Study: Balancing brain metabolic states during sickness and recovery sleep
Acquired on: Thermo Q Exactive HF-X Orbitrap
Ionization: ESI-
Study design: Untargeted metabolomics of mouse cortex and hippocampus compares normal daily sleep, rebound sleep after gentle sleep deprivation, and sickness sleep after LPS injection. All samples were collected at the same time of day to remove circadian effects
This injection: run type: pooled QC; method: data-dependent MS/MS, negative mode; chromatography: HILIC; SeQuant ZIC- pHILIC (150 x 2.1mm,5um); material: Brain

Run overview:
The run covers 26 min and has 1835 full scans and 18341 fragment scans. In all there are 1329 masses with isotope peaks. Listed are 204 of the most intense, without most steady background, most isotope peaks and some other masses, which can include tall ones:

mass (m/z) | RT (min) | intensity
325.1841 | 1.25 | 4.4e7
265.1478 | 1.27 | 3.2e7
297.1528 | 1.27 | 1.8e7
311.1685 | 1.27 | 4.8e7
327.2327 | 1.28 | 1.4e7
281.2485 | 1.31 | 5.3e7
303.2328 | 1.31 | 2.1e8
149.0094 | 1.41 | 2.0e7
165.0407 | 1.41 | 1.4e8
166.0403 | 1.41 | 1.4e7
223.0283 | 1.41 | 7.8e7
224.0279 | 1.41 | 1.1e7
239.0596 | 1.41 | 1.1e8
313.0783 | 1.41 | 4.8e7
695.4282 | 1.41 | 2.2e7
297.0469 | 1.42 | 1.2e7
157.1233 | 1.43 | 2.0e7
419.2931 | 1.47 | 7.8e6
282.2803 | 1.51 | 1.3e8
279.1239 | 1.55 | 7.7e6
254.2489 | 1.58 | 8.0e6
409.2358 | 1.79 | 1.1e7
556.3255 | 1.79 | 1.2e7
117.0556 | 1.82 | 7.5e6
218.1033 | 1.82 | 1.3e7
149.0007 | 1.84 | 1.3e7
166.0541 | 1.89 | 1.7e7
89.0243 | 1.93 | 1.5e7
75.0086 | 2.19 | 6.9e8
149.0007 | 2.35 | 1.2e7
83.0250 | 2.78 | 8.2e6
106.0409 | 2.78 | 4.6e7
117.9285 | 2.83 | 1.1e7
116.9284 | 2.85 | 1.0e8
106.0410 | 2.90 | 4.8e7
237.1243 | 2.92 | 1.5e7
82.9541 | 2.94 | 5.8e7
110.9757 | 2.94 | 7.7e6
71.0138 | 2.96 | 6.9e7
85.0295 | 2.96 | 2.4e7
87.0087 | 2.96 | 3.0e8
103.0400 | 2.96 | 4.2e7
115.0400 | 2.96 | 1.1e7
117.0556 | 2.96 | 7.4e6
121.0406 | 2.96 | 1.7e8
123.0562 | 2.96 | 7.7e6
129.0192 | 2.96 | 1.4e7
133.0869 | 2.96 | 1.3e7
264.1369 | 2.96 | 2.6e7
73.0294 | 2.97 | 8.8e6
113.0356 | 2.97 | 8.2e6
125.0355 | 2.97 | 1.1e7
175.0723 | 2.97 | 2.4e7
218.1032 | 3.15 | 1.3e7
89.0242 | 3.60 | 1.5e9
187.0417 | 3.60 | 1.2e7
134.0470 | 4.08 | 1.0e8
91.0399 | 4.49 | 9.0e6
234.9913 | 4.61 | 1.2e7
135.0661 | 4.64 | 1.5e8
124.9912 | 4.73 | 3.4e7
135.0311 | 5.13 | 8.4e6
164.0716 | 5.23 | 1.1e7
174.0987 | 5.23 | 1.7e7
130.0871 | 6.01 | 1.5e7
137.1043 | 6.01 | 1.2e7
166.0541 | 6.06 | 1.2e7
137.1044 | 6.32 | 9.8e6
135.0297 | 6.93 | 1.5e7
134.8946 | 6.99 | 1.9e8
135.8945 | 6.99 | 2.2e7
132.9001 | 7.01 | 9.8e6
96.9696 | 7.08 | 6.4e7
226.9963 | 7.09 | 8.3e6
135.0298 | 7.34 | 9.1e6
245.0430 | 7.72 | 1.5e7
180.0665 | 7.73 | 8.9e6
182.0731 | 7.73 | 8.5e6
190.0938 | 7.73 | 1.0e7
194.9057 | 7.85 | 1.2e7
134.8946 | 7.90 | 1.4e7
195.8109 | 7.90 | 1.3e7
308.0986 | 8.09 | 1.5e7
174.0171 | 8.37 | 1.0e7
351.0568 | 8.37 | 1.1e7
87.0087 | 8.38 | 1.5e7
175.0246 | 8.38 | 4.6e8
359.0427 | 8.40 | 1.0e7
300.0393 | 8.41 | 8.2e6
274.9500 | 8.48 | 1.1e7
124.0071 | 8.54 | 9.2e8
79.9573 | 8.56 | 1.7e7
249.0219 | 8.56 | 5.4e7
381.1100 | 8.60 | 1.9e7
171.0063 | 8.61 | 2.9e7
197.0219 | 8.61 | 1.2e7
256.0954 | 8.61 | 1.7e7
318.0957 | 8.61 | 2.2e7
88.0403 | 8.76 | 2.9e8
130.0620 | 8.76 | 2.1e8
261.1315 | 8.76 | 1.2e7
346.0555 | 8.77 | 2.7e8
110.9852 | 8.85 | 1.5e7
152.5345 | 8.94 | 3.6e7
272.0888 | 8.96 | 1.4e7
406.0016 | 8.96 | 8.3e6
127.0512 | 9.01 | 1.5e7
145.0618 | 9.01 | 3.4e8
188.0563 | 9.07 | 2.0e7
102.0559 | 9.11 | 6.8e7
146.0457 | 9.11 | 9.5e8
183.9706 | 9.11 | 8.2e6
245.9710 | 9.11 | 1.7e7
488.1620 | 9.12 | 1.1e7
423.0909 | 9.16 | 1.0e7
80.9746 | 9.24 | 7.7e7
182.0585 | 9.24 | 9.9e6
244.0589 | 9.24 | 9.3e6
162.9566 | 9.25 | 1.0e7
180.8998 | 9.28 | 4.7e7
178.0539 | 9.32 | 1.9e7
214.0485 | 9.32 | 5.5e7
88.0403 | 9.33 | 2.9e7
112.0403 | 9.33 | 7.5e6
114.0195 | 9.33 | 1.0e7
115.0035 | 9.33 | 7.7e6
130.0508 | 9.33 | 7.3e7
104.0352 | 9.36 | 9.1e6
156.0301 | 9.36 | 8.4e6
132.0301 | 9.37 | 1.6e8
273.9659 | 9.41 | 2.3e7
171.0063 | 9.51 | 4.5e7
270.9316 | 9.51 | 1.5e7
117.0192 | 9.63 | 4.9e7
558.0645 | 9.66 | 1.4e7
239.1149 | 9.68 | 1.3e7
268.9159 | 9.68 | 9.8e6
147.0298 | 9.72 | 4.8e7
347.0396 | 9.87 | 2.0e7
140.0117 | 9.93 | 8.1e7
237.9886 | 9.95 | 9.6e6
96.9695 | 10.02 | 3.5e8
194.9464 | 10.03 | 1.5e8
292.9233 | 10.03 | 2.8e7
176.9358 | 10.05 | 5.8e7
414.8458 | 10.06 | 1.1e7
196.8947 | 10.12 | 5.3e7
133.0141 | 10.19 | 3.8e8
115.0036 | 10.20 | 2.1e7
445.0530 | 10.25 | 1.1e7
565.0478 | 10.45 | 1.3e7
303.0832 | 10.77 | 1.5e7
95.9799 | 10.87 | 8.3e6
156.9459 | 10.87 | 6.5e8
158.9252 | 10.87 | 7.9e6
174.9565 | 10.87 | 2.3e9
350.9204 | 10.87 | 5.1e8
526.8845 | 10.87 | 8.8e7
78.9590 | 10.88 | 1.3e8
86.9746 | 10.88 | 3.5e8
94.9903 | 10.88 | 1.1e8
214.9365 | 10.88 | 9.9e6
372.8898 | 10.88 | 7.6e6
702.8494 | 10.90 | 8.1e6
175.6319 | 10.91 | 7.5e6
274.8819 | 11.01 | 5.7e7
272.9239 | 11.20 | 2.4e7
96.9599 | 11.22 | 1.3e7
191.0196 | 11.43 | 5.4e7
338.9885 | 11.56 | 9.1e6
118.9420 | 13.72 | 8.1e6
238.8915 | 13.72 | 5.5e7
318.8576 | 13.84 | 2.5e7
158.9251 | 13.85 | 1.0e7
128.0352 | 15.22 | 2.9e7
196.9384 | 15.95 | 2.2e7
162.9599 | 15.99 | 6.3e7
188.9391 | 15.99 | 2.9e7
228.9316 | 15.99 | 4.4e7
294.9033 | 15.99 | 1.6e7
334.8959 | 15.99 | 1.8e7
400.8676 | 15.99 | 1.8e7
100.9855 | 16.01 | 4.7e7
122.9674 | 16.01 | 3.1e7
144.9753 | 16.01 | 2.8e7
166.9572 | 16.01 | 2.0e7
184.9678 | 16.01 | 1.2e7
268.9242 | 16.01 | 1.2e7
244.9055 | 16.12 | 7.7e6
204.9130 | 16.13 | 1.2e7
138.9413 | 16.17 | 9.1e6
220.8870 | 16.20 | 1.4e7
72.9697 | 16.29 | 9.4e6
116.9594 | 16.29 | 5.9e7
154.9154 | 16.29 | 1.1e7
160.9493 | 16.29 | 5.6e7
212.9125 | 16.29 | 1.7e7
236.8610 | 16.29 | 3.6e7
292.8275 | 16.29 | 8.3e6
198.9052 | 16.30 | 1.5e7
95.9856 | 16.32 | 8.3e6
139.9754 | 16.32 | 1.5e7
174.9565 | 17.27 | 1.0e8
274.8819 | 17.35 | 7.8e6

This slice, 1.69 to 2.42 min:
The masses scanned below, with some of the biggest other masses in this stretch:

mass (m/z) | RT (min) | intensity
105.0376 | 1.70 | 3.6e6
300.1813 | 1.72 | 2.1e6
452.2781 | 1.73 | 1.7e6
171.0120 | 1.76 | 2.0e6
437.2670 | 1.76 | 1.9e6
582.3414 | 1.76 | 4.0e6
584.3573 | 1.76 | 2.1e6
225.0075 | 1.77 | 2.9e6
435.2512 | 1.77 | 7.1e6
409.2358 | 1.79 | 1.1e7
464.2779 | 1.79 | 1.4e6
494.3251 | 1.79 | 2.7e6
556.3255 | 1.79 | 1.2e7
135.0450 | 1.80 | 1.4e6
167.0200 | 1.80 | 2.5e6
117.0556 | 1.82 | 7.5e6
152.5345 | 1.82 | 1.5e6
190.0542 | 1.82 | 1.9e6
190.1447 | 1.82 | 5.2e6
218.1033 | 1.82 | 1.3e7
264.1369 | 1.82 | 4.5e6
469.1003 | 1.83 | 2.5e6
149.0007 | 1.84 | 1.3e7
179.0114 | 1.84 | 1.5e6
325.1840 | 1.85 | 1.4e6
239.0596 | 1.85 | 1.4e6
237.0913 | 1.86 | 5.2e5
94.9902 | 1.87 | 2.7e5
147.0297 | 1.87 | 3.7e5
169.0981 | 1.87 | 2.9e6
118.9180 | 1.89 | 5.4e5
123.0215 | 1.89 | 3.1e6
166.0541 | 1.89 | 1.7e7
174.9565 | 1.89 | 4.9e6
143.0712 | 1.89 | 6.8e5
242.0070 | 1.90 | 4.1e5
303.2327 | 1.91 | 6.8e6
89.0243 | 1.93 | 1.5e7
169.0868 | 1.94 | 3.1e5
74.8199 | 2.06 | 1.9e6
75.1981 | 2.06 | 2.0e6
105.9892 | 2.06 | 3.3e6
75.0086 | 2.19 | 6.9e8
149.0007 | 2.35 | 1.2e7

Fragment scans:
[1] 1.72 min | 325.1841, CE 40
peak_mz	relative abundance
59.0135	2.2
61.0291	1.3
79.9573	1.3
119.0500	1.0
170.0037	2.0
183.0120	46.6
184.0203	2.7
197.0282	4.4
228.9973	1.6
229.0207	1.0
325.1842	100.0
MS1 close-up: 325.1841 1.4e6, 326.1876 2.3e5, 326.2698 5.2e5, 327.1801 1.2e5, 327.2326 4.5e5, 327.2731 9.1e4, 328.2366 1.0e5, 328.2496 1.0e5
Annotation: [M-H]- of C18H30O3S; a weak lead is 4-dodecan-6-ylbenzenesulfonic acid, CCCCCCC(CCCCC)c1ccc(S(=O)(=O)O)cc1 or something close to it. Estimated probability 0.52. Class: Benzene and substituted derivatives.
Fragment ions: 59.0135 C2H3O2-; 183.0120 C8H7O3S- (C10H22 lost); 197.0282 C9H9O3S- (C9H20 lost); 325.1842 C18H29O3S- (precursor)

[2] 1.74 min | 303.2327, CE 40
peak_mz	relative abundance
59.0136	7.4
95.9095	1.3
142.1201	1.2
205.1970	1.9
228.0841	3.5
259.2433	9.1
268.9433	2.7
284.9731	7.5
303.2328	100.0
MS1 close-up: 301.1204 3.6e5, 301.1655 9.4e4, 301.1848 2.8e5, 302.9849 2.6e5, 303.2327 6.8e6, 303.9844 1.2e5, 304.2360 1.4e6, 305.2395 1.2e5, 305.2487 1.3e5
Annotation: Likely the lipid FA 20:4 (C20H32O2, [M-H]-).

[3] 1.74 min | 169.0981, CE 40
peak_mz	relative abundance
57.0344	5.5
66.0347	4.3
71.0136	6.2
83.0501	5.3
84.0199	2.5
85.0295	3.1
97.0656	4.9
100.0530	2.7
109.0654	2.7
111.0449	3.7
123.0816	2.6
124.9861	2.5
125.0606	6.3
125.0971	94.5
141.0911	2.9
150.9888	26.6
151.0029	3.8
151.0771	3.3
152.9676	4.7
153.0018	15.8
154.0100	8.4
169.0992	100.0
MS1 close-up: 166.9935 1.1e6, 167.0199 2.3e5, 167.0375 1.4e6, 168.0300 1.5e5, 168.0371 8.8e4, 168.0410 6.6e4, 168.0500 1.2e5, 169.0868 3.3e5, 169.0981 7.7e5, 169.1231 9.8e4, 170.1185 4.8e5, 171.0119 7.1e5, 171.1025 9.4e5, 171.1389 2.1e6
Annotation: Ion formula probably C8H13N2O2-.

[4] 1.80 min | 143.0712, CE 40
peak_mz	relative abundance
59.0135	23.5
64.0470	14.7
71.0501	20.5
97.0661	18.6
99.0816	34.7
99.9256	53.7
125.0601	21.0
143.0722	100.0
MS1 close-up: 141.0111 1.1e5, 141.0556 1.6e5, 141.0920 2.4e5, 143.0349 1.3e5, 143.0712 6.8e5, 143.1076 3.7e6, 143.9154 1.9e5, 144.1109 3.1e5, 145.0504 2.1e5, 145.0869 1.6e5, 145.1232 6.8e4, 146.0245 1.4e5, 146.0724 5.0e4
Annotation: The ion is C7H11O3-. A better scan would help confirm this. Estimated probability 0.91. The spectrum may be mixed.
Fragment ions: 59.0135 C2H3O2- (C5H8O lost); 71.0501 C4H7O- (C3H4O2 lost); 97.0661 C6H9O- (CH2O2 lost); 99.0816 C6H11O- (CO2 lost); 125.0601 C7H9O2- (H2O lost); 143.0722 C7H11O3- (precursor)

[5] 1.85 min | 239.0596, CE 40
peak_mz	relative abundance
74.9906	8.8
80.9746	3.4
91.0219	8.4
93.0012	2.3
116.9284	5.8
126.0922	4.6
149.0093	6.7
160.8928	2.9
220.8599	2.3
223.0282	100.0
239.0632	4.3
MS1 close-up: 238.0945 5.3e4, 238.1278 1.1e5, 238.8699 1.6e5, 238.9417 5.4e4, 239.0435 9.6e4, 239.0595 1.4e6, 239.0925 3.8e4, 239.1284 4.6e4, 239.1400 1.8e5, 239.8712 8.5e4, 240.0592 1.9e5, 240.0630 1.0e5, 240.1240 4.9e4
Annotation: Ranked ion formulas (unconfirmed): C8H15O6S-, score 0.74. Top candidate: [M-H]- of C8H16O6S. Assuming C8H15O6S-: fragments: 223.0282 C7H11O6S-, 149.0093 C4H5O6-, 91.0219 C3H7OS-, 74.9906 C2H3OS-.

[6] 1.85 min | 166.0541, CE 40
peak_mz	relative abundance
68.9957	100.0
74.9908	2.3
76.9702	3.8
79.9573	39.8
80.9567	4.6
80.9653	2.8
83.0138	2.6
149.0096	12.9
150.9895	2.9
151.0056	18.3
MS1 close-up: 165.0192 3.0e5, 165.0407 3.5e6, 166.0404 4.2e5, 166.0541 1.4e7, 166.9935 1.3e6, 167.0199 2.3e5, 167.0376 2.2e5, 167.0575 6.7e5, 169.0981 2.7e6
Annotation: Ion formula probably C5H12NO3S-. A better scan would help confirm this. Some main peaks are unassigned, so the spectrum may be mixed.

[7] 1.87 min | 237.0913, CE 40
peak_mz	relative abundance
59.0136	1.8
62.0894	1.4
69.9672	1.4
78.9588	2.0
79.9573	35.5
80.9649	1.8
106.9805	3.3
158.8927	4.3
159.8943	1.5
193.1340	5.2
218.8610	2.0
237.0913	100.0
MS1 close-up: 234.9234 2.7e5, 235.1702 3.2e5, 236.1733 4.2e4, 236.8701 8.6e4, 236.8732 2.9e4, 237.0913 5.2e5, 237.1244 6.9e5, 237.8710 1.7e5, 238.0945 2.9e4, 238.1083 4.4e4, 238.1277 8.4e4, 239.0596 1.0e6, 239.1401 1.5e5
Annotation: Likely 4-(2-Hydroxyethyl)-1-piperazineethanesulfonic acid, O=S(=O)(O)CCN1CCN(CCO)CC1 (C8H18N2O4S, [M-H]-). Estimated probability 0.88. Class: Diazinanes. A better scan would help confirm this. The spectrum may be mixed.
Possible structures for C8H18N2O4S [M-H]- (probability): 4-(2-Hydroxyethyl)-1-piperazineethanesulfonic acid, O=S(=O)(O)CCN1CCN(CCO)CC1 (0.88); none of these (0.12)
Fragment ions: 59.0136 C2H3O2- (C6H14N2O2S lost); 80.9649 HO3S- (C8H16N2O lost); 106.9805 C2H3O3S- (C6H14N2O lost); 237.0913 C8H17N2O4S- (precursor)

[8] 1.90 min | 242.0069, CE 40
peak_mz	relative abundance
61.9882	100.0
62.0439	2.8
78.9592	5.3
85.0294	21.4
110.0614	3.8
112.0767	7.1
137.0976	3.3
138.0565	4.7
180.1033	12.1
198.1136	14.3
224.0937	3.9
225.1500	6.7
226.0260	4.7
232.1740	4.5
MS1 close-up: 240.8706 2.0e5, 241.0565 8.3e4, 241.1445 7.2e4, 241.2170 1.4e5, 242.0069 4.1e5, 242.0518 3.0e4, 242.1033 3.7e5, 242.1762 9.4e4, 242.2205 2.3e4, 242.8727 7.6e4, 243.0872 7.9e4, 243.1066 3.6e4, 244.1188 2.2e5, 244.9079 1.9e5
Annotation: Ranked ion formulas (unconfirmed): C5H9NO8P-, score 0.33. By mass alone: 85.0294 C4H5O2-. The spectrum may be mixed.

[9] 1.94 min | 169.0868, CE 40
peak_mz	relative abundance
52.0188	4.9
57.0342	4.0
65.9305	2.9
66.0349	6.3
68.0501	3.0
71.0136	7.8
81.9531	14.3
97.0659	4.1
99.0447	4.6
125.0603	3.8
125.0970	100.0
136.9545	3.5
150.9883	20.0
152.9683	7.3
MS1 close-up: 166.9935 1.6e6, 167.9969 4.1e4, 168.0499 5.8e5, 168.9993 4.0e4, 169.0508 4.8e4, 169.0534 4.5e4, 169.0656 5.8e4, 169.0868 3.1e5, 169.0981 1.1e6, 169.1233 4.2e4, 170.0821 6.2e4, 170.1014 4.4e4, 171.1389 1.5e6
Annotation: [M-H-H2O]- of C9H16O4; best candidate, uncertain: Azelaic acid, O=C(O)CCCCCCCC(=O)O. Another ion of the same compound would help confirm this. Estimated probability 0.53. The spectrum may be mixed.
Fragment ions: 71.0136 C3H3O2- (C6H10O lost); 97.0659 C6H9O- (C3H4O2 lost); 99.0447 C5H7O2- (C4H6O lost); 125.0970 C8H13O- (CO2 lost)

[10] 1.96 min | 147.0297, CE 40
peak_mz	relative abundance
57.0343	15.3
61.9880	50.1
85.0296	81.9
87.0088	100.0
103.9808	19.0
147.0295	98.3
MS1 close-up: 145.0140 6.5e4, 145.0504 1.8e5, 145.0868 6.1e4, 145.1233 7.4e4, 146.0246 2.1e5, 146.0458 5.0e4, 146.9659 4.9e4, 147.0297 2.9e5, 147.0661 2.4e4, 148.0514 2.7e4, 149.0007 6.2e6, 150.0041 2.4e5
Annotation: The ion is C5H7O5-. A better scan would help confirm this. Estimated probability 0.98.
Fragment ions: 57.0343 C3H5O- (C2H2O4 lost); 85.0296 C4H5O2- (CH2O3 lost); 87.0088 C3H3O3- (C2H4O2 lost); 147.0295 C5H7O5- (precursor)

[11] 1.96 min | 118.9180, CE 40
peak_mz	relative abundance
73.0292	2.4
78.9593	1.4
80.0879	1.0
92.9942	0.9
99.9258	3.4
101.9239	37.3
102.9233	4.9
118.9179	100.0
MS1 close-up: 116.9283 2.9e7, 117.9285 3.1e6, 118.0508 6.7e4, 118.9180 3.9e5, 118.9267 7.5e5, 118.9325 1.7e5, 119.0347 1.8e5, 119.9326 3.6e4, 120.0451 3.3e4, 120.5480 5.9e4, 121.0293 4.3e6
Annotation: Reads as inorganic or metal-containing ion. Estimated probability 0.80. The spectrum may be mixed.

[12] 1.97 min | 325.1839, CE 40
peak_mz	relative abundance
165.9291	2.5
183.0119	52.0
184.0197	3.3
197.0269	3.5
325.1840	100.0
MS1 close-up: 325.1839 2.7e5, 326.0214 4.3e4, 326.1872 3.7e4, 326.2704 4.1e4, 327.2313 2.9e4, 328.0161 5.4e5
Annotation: Ion C18H29O3S-, likely [M-H]- of C18H30O3S; structure open. Estimated probability 0.99. Class: Benzene and substituted derivatives.
Possible structures for C18H30O3S [M-H]- (probability): 4-dodecan-3-ylbenzenesulfonic acid, CCCCCCCCCC(CC)c1ccc(S(=O)(=O)O)cc1 (0.09); 4-dodecan-6-ylbenzenesulfonic acid, CCCCCCC(CCCCC)c1ccc(S(=O)(=O)O)cc1 (0.09); 4-dodecan-2-ylbenzenesulfonic acid, CCCCCCCCCCC(C)c1ccc(S(=O)(=O)O)cc1 (0.06); Dodecylbenzenesulfonic acid, CCCCCCCCCCCCc1ccc(S(=O)(=O)O)cc1 (0.05); none of these (0.71)
Fragment ions: 183.0119 C8H7O3S- (C10H22 lost); 197.0269 C9H9O3S- (C9H20 lost); 325.1840 C18H29O3S- (precursor)

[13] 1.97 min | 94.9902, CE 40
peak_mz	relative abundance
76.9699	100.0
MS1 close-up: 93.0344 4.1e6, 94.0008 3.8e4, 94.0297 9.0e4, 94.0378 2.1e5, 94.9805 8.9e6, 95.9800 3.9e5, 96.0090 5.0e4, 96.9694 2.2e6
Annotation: Ion formula probably CH4O3P-. Some main peaks are unassigned, so the spectrum may be mixed. The spectrum may be mixed.

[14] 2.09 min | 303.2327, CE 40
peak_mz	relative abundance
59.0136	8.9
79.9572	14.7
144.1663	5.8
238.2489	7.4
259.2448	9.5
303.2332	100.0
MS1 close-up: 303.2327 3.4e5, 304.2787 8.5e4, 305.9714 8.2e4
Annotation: Ion C20H31O2-, likely [M-H]- of C20H32O2; structure open.

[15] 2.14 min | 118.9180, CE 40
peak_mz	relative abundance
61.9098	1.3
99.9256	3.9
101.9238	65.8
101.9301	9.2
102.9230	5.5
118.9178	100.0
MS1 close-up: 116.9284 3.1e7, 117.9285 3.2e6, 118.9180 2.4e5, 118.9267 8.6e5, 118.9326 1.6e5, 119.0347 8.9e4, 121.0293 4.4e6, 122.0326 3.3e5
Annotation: Reads as inorganic or metal-containing ion. Estimated probability 0.80. The spectrum may be mixed.

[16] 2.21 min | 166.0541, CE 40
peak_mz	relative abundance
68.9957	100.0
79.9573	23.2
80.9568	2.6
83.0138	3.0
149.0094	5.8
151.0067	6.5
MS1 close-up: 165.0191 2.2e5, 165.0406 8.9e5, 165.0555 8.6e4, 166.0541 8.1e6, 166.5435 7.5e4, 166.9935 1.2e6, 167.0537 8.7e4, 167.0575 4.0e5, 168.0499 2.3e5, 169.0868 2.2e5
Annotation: Ion formula probably C5H12NO3S-. A better scan would help confirm this. Some main peaks are unassigned, so the spectrum may be mixed.

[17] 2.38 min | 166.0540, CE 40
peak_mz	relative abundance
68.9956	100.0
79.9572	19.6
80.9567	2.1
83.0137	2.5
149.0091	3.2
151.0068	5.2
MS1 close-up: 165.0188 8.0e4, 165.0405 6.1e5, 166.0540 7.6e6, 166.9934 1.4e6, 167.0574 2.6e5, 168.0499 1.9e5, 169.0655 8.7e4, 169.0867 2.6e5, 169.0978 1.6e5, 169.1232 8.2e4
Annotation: Ion formula probably C5H12NO3S-. A better scan would help confirm this. Some main peaks are unassigned, so the spectrum may be mixed.

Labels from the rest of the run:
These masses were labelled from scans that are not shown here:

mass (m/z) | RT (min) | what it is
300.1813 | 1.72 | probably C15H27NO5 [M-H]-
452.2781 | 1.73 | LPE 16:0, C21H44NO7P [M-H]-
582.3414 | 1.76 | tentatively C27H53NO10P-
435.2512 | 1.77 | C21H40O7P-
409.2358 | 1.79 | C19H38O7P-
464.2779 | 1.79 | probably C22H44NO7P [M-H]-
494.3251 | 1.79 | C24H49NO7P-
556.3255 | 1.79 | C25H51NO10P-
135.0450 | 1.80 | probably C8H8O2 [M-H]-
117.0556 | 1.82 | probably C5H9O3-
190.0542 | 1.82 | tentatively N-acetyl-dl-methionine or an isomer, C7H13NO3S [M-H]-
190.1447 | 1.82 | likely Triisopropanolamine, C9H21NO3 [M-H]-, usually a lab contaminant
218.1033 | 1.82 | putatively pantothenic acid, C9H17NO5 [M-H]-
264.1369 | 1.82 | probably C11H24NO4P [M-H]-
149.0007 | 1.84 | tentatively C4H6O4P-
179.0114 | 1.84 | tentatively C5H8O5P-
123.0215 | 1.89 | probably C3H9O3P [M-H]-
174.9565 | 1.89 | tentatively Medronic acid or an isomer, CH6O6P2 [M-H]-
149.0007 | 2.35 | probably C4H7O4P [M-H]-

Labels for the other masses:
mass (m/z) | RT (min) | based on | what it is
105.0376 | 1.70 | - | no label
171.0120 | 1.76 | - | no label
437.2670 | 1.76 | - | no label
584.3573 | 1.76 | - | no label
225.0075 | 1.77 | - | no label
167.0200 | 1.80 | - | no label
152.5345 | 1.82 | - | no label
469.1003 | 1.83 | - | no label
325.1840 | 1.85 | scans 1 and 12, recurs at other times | tentatively 4-dodecan-6-ylbenzenesulfonic acid or an isomer, C18H30O3S [M-H]-, usually a lab contaminant (perhaps background, or a peak's tail)
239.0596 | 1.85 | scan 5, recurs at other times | no label (perhaps background, or a peak's tail)
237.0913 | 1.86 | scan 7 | likely 4-(2-Hydroxyethyl)-1-piperazineethanesulfonic acid, C8H18N2O4S [M-H]- (the spectrum may be mixed), usually a lab contaminant
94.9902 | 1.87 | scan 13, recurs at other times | tentatively CH4O3P- (the spectrum may be mixed) (perhaps background, or a peak's tail)
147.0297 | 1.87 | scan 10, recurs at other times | probably C5H7O5- (perhaps background, or a peak's tail)
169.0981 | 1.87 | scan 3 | tentatively C8H13N2O2-
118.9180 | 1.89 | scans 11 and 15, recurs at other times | probably an inorganic or metal-containing ion (perhaps background, or a peak's tail)
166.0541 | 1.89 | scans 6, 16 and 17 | tentatively C5H12NO3S- (the spectrum may be mixed)
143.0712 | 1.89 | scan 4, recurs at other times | probably C7H11O3- (the spectrum may be mixed) (perhaps background, or a peak's tail)
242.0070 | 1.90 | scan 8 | no label
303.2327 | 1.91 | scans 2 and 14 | likely FA 20:4, C20H32O2 [M-H]-
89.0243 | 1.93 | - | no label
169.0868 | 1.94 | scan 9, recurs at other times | tentatively Azelaic acid, C9H16O4 [M-H-H2O]- (the spectrum may be mixed) (perhaps background, or a peak's tail)
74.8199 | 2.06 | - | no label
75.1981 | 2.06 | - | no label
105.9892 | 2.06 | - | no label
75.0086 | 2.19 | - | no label